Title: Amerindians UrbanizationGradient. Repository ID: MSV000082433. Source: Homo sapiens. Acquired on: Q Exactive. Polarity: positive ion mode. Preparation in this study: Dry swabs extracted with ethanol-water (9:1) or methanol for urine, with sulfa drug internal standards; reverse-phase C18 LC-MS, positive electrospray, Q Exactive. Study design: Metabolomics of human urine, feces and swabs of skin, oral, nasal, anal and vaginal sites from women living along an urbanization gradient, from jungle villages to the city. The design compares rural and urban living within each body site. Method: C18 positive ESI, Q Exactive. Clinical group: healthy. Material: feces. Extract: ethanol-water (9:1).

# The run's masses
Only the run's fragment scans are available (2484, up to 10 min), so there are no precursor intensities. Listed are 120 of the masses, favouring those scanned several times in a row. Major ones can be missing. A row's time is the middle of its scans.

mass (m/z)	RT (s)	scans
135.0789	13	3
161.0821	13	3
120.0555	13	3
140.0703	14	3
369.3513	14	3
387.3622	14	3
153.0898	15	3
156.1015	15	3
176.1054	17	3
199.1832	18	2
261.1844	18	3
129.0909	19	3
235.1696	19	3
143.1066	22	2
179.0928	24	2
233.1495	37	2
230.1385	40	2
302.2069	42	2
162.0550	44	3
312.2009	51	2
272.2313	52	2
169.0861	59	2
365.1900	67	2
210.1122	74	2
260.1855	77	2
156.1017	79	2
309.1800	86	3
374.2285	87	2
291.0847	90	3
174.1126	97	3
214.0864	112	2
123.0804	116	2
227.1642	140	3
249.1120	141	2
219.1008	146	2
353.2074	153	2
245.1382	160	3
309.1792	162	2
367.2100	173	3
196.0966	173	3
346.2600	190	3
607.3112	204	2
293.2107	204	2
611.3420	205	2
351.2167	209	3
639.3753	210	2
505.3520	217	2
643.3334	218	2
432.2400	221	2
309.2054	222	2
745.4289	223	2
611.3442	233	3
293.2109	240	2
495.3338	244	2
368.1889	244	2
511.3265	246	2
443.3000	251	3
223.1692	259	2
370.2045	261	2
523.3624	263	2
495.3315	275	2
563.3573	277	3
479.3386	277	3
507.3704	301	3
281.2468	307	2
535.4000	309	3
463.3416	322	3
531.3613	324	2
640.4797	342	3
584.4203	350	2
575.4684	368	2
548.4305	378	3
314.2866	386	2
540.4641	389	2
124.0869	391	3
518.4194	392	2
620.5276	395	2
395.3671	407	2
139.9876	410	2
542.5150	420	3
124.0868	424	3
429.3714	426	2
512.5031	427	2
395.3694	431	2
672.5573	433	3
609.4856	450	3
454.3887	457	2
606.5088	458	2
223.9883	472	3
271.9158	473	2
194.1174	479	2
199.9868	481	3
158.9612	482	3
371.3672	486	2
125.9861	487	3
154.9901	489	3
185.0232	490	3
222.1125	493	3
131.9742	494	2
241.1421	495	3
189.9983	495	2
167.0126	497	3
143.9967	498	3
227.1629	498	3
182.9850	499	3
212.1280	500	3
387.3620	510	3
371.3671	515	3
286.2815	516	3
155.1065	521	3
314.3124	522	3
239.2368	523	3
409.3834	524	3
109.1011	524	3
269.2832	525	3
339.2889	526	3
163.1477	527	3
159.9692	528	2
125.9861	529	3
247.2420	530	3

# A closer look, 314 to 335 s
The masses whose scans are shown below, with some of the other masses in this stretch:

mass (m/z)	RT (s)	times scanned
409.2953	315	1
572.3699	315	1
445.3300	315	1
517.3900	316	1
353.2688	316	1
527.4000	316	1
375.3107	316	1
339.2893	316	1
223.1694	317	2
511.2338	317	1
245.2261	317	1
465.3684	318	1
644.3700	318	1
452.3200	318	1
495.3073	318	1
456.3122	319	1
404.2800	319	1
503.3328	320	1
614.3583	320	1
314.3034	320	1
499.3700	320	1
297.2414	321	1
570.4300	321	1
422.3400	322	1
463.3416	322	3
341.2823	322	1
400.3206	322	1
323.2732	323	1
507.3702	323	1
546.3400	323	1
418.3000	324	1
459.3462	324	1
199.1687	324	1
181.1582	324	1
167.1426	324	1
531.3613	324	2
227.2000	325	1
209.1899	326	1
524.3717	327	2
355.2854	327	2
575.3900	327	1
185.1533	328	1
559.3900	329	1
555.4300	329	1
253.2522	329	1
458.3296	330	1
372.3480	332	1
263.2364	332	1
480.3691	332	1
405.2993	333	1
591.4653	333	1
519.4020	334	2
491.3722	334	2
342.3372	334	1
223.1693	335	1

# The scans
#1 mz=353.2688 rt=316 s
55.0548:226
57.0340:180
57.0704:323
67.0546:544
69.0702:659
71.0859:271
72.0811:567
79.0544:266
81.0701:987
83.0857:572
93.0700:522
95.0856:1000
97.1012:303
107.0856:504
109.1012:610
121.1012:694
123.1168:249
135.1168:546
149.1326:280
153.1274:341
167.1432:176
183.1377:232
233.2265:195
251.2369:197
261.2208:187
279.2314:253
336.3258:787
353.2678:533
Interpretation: A weak lead: MG 18:2;O, C21H38O5, [M+H-H2O]+. Estimated probability 0.52.
Peak assignments: 353.2678 C21H37O4+ (precursor) | 279.2314 C18H31O2+ | 261.2208 C18H29O+ | 251.2369 C17H31O+ | 233.2265 C17H29+ | 183.1377 C11H19O2+ | 167.1432 C11H19O+ | 153.1274 C10H17O+ | 149.1326 C11H17+ | 123.1168 C9H15+ | 109.1012 C8H13+ | 107.0856 C8H11+ | 97.1012 C7H13+ | 95.0856 C7H11+ | 93.0700 C7H9+ | 83.0857 C6H11+ | 81.0701 C6H9+ | 79.0544 C6H7+ | 71.0859 C5H11+ | 69.0702 C5H9+ | 67.0546 C5H7+ | 57.0704 C4H9+ | 57.0340 C3H5O+ | 55.0548 C4H7+

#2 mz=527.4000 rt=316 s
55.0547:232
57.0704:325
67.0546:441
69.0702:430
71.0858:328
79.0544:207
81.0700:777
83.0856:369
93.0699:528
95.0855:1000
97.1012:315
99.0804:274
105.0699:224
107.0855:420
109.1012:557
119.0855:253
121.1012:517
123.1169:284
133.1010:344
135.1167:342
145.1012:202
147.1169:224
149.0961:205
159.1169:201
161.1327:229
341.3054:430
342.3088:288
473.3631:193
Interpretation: Low-mass fragments fit 161.1327 C12H17+, 159.1169 C12H15+, 147.1169 C11H15+, 145.1012 C11H13+, 123.1169 C9H15+, 119.0855 C9H11+, 109.1012 C8H13+, 107.0855 C8H11+, 105.0699 C8H9+, 97.1012 C7H13+, 95.0855 C7H11+, 93.0699 C7H9+, 83.0856 C6H11+, 81.0700 C6H9+, 79.0544 C6H7+, 71.0858 C5H11+, 69.0702 C5H9+, 67.0546 C5H7+, 57.0704 C4H9+, 55.0547 C4H7+. Formula candidates: C33H55N2OS+, score 0.09. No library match.

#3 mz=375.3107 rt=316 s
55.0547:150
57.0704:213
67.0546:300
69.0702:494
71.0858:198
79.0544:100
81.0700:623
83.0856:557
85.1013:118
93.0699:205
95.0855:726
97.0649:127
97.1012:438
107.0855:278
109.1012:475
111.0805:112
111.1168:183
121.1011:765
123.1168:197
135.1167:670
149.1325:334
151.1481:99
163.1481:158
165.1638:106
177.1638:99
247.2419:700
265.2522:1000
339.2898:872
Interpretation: Probably MG 18:0;O, C21H42O5, as [M+H]+. Estimated probability 0.87.
Peak assignments: 339.2898 C21H39O3+ | 265.2522 C18H33O+ | 247.2419 C18H31+ | 177.1638 C13H21+ | 165.1638 C12H21+ | 163.1481 C12H19+ | 151.1481 C11H19+ | 149.1325 C11H17+ | 123.1168 C9H15+ | 111.1168 C8H15+ | 111.0805 C7H11O+ | 109.1012 C8H13+ | 107.0855 C8H11+ | 97.1012 C7H13+ | 97.0649 C6H9O+ | 95.0855 C7H11+ | 93.0699 C7H9+ | 85.1013 C6H13+ | 83.0856 C6H11+ | 81.0700 C6H9+ | 79.0544 C6H7+ | 71.0858 C5H11+ | 69.0702 C5H9+ | 67.0546 C5H7+ | 57.0704 C4H9+ | 55.0547 C4H7+

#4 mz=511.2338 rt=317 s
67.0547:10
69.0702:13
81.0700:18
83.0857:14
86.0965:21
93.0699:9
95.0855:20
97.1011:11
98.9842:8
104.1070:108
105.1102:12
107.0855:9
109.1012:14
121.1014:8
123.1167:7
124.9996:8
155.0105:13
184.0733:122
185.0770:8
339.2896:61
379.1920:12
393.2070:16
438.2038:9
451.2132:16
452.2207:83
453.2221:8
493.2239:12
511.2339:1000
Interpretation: Precursor loses H2O to 493.2239, C2H4O2 to 451.2132, C5H8O4 to 379.1920. Low-mass fragments fit 123.1167 C9H15+, 109.1012 C8H13+, 107.0855 C8H11+, 104.1070 C5H14NO+, 97.1011 C7H13+, 95.0855 C7H11+, 93.0699 C7H9+, 86.0965 C5H12N+, 83.0857 C6H11+, 81.0700 C6H9+, 69.0702 C5H9+, 67.0547 C5H7+. Often a marker: 104.1070 (choline); isomers are possible. Formula: undetermined. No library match.

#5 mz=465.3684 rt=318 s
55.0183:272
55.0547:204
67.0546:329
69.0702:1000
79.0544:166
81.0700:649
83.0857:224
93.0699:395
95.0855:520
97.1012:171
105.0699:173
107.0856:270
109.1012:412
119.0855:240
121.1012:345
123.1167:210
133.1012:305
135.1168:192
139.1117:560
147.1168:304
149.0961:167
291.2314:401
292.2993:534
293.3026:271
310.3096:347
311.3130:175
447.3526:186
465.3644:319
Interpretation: Best ion formula, uncertain: C27H49N2O4+. Estimated probability 0.53.
Peak assignments: 465.3644 C27H49N2O4+ (precursor) | 310.3096 C20H40NO+ | 292.2993 C20H38N+ | 291.2314 C19H31O2+ | 149.0961 C10H13O+ | 147.1168 C11H15+ | 139.1117 C9H15O+ | 123.1167 C9H15+ | 119.0855 C9H11+ | 109.1012 C8H13+ | 107.0856 C8H11+ | 105.0699 C8H9+ | 97.1012 C7H13+ | 95.0855 C7H11+ | 93.0699 C7H9+ | 83.0857 C6H11+ | 81.0700 C6H9+ | 79.0544 C6H7+ | 69.0702 C5H9+ | 67.0546 C5H7+ | 55.0547 C4H7+ | 55.0183 C3H3O+

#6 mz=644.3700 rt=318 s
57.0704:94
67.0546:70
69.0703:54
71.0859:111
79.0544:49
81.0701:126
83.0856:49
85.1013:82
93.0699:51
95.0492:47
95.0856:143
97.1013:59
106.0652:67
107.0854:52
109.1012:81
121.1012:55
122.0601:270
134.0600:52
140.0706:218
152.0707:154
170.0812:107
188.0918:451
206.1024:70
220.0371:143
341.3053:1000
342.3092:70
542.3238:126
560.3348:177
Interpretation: C29H59NO12P+; most likely C29H58NO12P as [M+H]+. No structure assigned. Estimated probability 0.81.
Possible structures for C29H58NO12P [M+H]+ (probability): CCCCCCCCCCCCCCCCCC(=O)OCC(O)COP(=O)(O)OCCNCC1(O)OCC(O)C(O)C1O: 0.30 | CCCCCCCCCCCCCCCCCC(=O)OC(CO)COP(=O)(O)OCCNCC1(O)OCC(O)C(O)C1O: 0.19 | none of these: 0.51
Peak assignments: 560.3348 C28H51NO8P+ | 542.3238 C28H49NO7P+ | 341.3053 C21H41O3+ | 220.0371 C7H11NO5P+ | 206.1024 C8H16NO5+ | 188.0918 C8H14NO4+ | 170.0812 C8H12NO3+ | 152.0707 C8H10NO2+ | 140.0706 C7H10NO2+ | 134.0600 C8H8NO+ | 122.0601 C7H8NO+ | 109.1012 C8H13+ | 107.0854 C8H11+ | 106.0652 C7H8N+ | 97.1013 C7H13+ | 95.0856 C7H11+ | 95.0492 C6H7O+ | 93.0699 C7H9+ | 85.1013 C6H13+ | 83.0856 C6H11+ | 81.0701 C6H9+ | 79.0544 C6H7+ | 71.0859 C5H11+ | 69.0703 C5H9+ | 67.0546 C5H7+ | 57.0704 C4H9+

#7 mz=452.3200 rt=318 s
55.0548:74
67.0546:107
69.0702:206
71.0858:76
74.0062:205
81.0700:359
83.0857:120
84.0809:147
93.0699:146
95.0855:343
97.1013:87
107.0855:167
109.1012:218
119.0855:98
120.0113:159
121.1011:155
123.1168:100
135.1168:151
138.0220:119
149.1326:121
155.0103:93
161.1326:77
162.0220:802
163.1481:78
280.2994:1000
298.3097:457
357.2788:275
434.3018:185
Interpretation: Best ion formula, uncertain: C22H46NO8+. This scan alone may not settle the call. Estimated probability 0.86.
Peak assignments: 298.3097 C19H40NO+ | 280.2994 C19H38N+ | 163.1481 C12H19+ | 161.1326 C12H17+ | 149.1326 C11H17+ | 123.1168 C9H15+ | 119.0855 C9H11+ | 109.1012 C8H13+ | 107.0855 C8H11+ | 97.1013 C7H13+ | 95.0855 C7H11+ | 93.0699 C7H9+ | 83.0857 C6H11+ | 81.0700 C6H9+ | 71.0858 C5H11+ | 69.0702 C5H9+ | 67.0546 C5H7+ | 55.0548 C4H7+

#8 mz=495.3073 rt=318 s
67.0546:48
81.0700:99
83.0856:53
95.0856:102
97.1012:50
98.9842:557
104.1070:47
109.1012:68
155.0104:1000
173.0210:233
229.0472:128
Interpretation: C24H48O8P+; most likely C24H47O8P as [M+H]+. No structure assigned. Estimated probability 0.99.
Peak assignments: 229.0472 C6H14O7P+ | 173.0210 C3H10O6P+ | 155.0104 C3H8O5P+ | 109.1012 C8H13+ | 98.9842 H4O4P+ | 97.1012 C7H13+ | 95.0856 C7H11+ | 83.0856 C6H11+ | 81.0700 C6H9+ | 67.0546 C5H7+

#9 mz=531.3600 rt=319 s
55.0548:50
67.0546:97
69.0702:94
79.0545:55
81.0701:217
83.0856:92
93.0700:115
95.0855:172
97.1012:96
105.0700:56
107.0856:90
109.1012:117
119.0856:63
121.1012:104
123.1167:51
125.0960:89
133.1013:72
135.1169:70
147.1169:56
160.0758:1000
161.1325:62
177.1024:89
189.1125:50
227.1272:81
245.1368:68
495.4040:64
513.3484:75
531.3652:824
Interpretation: Low-mass fragments fit 161.1325 C12H17+, 147.1169 C11H15+, 123.1167 C9H15+, 119.0856 C9H11+, 109.1012 C8H13+, 107.0856 C8H11+, 105.0700 C8H9+, 97.1012 C7H13+, 95.0855 C7H11+, 93.0700 C7H9+, 83.0856 C6H11+, 81.0701 C6H9+, 79.0545 C6H7+, 69.0702 C5H9+, 67.0546 C5H7+, 55.0548 C4H7+. Formula candidates: C31H51N2O3S+, score 0.24; C27H51N2O8+, score 0.13. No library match.

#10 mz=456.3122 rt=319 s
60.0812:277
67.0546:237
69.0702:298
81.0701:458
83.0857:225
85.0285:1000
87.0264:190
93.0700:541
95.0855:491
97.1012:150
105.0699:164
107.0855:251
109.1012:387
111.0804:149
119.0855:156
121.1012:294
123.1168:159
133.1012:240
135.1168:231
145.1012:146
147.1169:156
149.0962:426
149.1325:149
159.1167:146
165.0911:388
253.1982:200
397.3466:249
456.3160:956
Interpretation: Low-mass fragments fit 159.1167 C12H15+, 149.1325 C11H17+, 147.1169 C11H15+, 145.1012 C11H13+, 123.1168 C9H15+, 119.0855 C9H11+, 109.1012 C8H13+, 107.0855 C8H11+, 105.0699 C8H9+, 97.1012 C7H13+, 95.0855 C7H11+, 93.0700 C7H9+, 85.0285 C4H5O2+, 83.0857 C6H11+, 81.0701 C6H9+, 69.0702 C5H9+, 67.0546 C5H7+, 60.0812 C3H10N+. Often a marker: 85.0285 (the acylcarnitine marker); isomers are possible. Formula candidates: C28H42NO4+, score 0.22; C25H46NO4S+, score 0.20. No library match.

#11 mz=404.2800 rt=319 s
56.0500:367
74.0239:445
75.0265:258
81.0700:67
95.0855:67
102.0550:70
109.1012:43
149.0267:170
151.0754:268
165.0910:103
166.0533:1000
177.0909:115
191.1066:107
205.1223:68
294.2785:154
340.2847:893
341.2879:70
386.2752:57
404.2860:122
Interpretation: C21H42NO4S+; most likely C21H41NO4S as [M+H]+. No structure assigned. This scan alone may not settle the call. Estimated probability 0.78.
Possible structures for C21H41NO4S [M+H]+ (probability): 2-(hexadecanoylamino)-4-methylsulfinylbutanoic acid, CCCCCCCCCCCCCCCC(=O)NC(CCS(C)=O)C(=O)O (in silico): 0.11 | none of these: 0.89
Peak assignments: 404.2860 C21H42NO4S+ (precursor) | 386.2752 C21H40NO3S+ | 340.2847 C20H38NO3+ | 294.2785 C19H36NO+ | 205.1223 C13H17O2+ | 191.1066 C12H15O2+ | 177.0909 C11H13O2+ | 166.0533 C5H12NO3S+ | 165.0910 C10H13O2+ | 151.0754 C9H11O2+ | 149.0267 C5H9O3S+ | 109.1012 C8H13+ | 102.0550 C4H8NO2+ | 95.0855 C7H11+ | 81.0700 C6H9+ | 75.0265 C3H7S+ | 74.0239 C2H4NO2+ | 56.0500 C3H6N+

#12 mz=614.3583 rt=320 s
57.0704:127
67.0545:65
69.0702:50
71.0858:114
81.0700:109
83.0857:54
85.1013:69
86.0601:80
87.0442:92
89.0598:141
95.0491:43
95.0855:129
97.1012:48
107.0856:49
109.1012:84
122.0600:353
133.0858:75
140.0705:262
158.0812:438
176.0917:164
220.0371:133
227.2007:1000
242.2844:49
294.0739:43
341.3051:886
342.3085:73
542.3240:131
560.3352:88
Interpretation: Low-mass fragments fit 109.1012 C8H13+, 95.0855 C7H11+, 89.0598 C4H9O2+, 87.0442 C4H7O2+, 86.0601 C4H8NO+, 85.1013 C6H13+, 83.0857 C6H11+, 81.0700 C6H9+, 71.0858 C5H11+, 69.0702 C5H9+, 67.0545 C5H7+, 57.0704 C4H9+. Formula: undetermined. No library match.

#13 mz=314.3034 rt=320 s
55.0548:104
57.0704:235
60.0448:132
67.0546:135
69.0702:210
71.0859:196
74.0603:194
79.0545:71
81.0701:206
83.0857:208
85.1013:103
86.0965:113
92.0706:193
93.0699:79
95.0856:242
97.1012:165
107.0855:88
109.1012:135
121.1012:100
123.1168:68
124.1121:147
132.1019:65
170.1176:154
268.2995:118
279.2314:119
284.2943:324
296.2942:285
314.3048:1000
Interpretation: Precursor loses H2O to 296.2942, CH2O to 284.2943, CH2O2 to 268.2995. Formula candidates: C19H40NO2+, score 0.89. Top candidate: [M+H]+ of C19H39NO2. If C19H40NO2+: fragment formulas: 296.2942 C19H38NO+, 284.2943 C18H38NO+, 268.2995 C18H38N+, 132.1019 C6H14NO2+, 124.1121 C8H14N+, 123.1168 C9H15+, 109.1012 C8H13+, 107.0855 C8H11+, 97.1012 C7H13+, 95.0856 C7H11+, 93.0699 C7H9+, 92.0706 C3H10NO2+, 86.0965 C5H12N+, 85.1013 C6H13+, 83.0857 C6H11+, 81.0701 C6H9+, 79.0545 C6H7+, 74.0603 C3H8NO+, 71.0859 C5H11+, 69.0702 C5H9+, 67.0546 C5H7+, 60.0448 C2H6NO+, 57.0704 C4H9+, 55.0548 C4H7+. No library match. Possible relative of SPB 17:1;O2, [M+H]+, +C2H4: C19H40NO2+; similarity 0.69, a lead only.

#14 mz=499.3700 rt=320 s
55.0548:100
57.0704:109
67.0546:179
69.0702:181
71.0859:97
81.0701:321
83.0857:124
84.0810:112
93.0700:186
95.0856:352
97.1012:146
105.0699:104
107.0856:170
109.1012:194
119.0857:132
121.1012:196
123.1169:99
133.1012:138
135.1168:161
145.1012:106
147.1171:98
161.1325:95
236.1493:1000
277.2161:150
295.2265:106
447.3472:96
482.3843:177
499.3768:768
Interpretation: Low-mass fragments fit 161.1325 C12H17+, 147.1171 C11H15+, 145.1012 C11H13+, 123.1169 C9H15+, 119.0857 C9H11+, 109.1012 C8H13+, 107.0856 C8H11+, 105.0699 C8H9+, 97.1012 C7H13+, 95.0856 C7H11+, 93.0700 C7H9+, 84.0810 C5H10N+, 83.0857 C6H11+, 81.0701 C6H9+, 71.0859 C5H11+, 69.0702 C5H9+, 67.0546 C5H7+, 57.0704 C4H9+, 55.0548 C4H7+. Formula: undetermined. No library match.

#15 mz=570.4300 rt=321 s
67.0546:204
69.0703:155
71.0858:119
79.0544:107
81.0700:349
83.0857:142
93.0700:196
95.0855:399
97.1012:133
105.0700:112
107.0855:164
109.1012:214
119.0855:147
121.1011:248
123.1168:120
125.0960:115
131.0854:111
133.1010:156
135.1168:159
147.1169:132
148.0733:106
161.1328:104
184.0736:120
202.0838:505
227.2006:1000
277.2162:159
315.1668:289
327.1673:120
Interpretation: Low-mass fragments fit 161.1328 C12H17+, 147.1169 C11H15+, 131.0854 C10H11+, 123.1168 C9H15+, 119.0855 C9H11+, 109.1012 C8H13+, 107.0855 C8H11+, 105.0700 C8H9+, 97.1012 C7H13+, 95.0855 C7H11+, 93.0700 C7H9+, 83.0857 C6H11+, 81.0700 C6H9+, 79.0544 C6H7+, 71.0858 C5H11+, 69.0703 C5H9+, 67.0546 C5H7+. Formula: undetermined. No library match.

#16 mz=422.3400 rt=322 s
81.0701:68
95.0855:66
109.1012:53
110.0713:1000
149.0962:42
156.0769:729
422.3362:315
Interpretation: Level 2: C24H43N3O3 | [M+H]+ | CCCCCCCCCCCCCCCCCC(=O)NC(Cc1c[nH]cn1)C(=O)O Chain, branch and double-bond positions are not determined.
Peak assignments: 422.3362 C24H44N3O3+ (precursor) | 156.0769 C6H10N3O2+ | 149.0962 C10H13O+ | 110.0713 C5H8N3+ | 109.1012 C8H13+ | 95.0855 C7H11+ | 81.0701 C6H9+

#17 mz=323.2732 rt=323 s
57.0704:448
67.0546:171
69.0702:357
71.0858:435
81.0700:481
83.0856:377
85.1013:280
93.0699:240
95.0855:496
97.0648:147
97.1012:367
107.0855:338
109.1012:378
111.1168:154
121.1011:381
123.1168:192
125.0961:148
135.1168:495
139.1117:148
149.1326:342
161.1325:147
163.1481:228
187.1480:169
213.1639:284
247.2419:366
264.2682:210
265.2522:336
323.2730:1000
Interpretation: Composition C24H35+; not identified further. This scan alone may not settle the call. Estimated probability 0.91.
Peak assignments: 323.2730 C24H35+ (precursor) | 247.2419 C18H31+ | 213.1639 C16H21+ | 187.1480 C14H19+ | 163.1481 C12H19+ | 161.1325 C12H17+ | 149.1326 C11H17+ | 123.1168 C9H15+ | 111.1168 C8H15+ | 109.1012 C8H13+ | 107.0855 C8H11+ | 97.1012 C7H13+ | 95.0855 C7H11+ | 93.0699 C7H9+ | 85.1013 C6H13+ | 83.0856 C6H11+ | 81.0700 C6H9+ | 71.0858 C5H11+ | 69.0702 C5H9+ | 67.0546 C5H7+ | 57.0704 C4H9+

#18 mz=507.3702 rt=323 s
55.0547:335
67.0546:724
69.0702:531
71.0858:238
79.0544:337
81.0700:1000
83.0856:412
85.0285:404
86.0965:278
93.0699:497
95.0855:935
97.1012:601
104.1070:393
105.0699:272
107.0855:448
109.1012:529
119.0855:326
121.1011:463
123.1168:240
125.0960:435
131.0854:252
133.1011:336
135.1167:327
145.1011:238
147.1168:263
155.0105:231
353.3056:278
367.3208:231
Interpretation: Low-mass fragments fit 147.1168 C11H15+, 145.1011 C11H13+, 131.0854 C10H11+, 123.1168 C9H15+, 119.0855 C9H11+, 109.1012 C8H13+, 107.0855 C8H11+, 105.0699 C8H9+, 104.1070 C5H14NO+, 97.1012 C7H13+, 95.0855 C7H11+, 93.0699 C7H9+, 86.0965 C5H12N+, 85.0285 C4H5O2+, 83.0856 C6H11+, 81.0700 C6H9+, 79.0544 C6H7+, 71.0858 C5H11+, 69.0702 C5H9+, 67.0546 C5H7+, 55.0547 C4H7+. Often a marker: 104.1070 (choline), 86.0965 (leucine or isoleucine immonium); isomers are possible. Formula: undetermined. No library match.

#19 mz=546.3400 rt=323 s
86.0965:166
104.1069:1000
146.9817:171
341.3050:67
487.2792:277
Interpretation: Low-mass fragments fit 104.1069 C5H14NO+, 86.0965 C5H12N+. Often a marker: 104.1069 (choline), 86.0965 (leucine or isoleucine immonium); isomers are possible. Formula: undetermined. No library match.

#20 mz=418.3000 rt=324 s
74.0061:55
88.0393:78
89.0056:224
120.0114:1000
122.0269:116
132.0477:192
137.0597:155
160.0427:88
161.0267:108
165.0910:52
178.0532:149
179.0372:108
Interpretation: Low-mass fragments fit 88.0393 C3H6NO2+. Formula candidates: C22H44NO4S+, score 0.40. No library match.

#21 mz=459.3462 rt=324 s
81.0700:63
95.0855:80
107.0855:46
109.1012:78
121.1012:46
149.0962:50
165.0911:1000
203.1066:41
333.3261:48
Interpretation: C29H47O4+; most likely C29H46O4 as [M+H]+. No structure assigned. Estimated probability 0.72. Class: Prenol lipids. This scan alone may not settle the call.
Peak assignments: 203.1066 C13H15O2+ | 165.0911 C10H13O2+ | 149.0962 C10H13O+ | 109.1012 C8H13+ | 107.0855 C8H11+ | 95.0855 C7H11+ | 81.0700 C6H9+

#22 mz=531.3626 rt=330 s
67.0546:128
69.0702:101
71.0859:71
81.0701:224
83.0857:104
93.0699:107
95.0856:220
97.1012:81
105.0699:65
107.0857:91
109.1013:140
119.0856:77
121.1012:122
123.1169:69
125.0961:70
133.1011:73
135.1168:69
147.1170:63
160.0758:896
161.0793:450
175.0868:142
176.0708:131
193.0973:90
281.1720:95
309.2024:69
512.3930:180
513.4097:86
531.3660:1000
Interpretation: Best ion formula, uncertain: C32H51O6+. This scan alone may not settle the call.

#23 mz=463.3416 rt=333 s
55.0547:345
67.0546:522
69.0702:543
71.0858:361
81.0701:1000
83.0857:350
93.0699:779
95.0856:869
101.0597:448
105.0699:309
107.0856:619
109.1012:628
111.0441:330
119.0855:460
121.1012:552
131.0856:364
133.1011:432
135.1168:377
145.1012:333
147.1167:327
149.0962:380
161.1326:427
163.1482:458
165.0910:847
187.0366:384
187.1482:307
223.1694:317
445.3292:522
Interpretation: Composition C28H47O5+; not identified further. This scan alone may not settle the call. Estimated probability 0.90.
Peak assignments: 445.3292 C28H45O4+ | 223.1694 C14H23O2+ | 187.1482 C14H19+ | 165.0910 C10H13O2+ | 163.1482 C12H19+ | 161.1326 C12H17+ | 149.0962 C10H13O+ | 147.1167 C11H15+ | 145.1012 C11H13+ | 131.0856 C10H11+ | 119.0855 C9H11+ | 111.0441 C6H7O2+ | 109.1012 C8H13+ | 107.0856 C8H11+ | 105.0699 C8H9+ | 101.0597 C5H9O2+ | 95.0856 C7H11+ | 93.0699 C7H9+ | 83.0857 C6H11+ | 81.0701 C6H9+ | 71.0858 C5H11+ | 69.0702 C5H9+ | 67.0546 C5H7+ | 55.0547 C4H7+

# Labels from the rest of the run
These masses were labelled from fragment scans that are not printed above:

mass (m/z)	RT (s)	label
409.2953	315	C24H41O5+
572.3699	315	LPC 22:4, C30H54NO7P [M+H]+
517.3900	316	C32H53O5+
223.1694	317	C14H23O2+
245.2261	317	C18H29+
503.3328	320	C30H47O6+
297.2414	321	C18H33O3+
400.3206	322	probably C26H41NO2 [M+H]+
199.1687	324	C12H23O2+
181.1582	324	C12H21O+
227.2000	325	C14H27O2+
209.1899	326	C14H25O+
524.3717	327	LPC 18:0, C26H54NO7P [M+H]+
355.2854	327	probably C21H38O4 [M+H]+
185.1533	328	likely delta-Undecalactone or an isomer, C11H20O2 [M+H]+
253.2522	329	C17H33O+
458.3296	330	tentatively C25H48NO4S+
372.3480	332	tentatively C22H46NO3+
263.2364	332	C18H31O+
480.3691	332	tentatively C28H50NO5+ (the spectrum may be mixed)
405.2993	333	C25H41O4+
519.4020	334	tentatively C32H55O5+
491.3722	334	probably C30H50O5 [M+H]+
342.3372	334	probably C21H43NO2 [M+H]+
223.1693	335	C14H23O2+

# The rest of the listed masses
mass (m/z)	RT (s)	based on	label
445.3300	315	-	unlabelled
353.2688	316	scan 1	tentatively MG 18:2;O, C21H38O5 [M+H-H2O]+
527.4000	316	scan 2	unlabelled
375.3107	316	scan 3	likely MG 18:0;O, C21H42O5 [M+H]+
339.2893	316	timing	probably [M+H-2H2O]+ of the molecule that gives 375.3107 (likely MG 18:0;O)
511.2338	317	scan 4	unlabelled
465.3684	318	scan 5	tentatively C27H49N2O4+
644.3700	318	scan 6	probably C29H58NO12P [M+H]+
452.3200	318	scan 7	tentatively C22H46NO8+
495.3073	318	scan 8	probably C24H47O8P [M+H]+
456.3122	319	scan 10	unlabelled
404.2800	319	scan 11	probably C21H41NO4S [M+H]+
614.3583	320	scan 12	unlabelled
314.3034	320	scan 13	unlabelled
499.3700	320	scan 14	unlabelled
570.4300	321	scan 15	unlabelled
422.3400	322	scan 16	putatively CCCCCCCCCCCCCCCCCC(=O)NC(Cc1c[nH]cn1)C(=O)O or an isomer, C24H43N3O3 [M+H]+
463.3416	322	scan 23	probably C28H47O5+
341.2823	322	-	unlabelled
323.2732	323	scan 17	probably C24H35+
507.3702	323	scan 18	unlabelled
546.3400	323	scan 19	unlabelled
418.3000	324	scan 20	unlabelled
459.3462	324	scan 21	probably C29H46O4 [M+H]+
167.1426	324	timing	probably [M+H-H2O]+ of the molecule that gives 185.1533 (likely delta-Undecalactone or an isomer)
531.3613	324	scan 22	tentatively C32H51O6+
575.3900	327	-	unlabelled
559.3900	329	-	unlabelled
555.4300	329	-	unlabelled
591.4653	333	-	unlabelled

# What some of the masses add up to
- At 316 s, 2 masses probably come from one molecule, likely MG 18:0;O (C21H42O5): 375.3107 [M+H]+ and 339.2893 [M+H-2H2O]+.
- At 328 s, 2 masses probably come from one molecule, likely delta-Undecalactone or an isomer (C11H20O2): 185.1533 [M+H]+ and 167.1426 [M+H-H2O]+.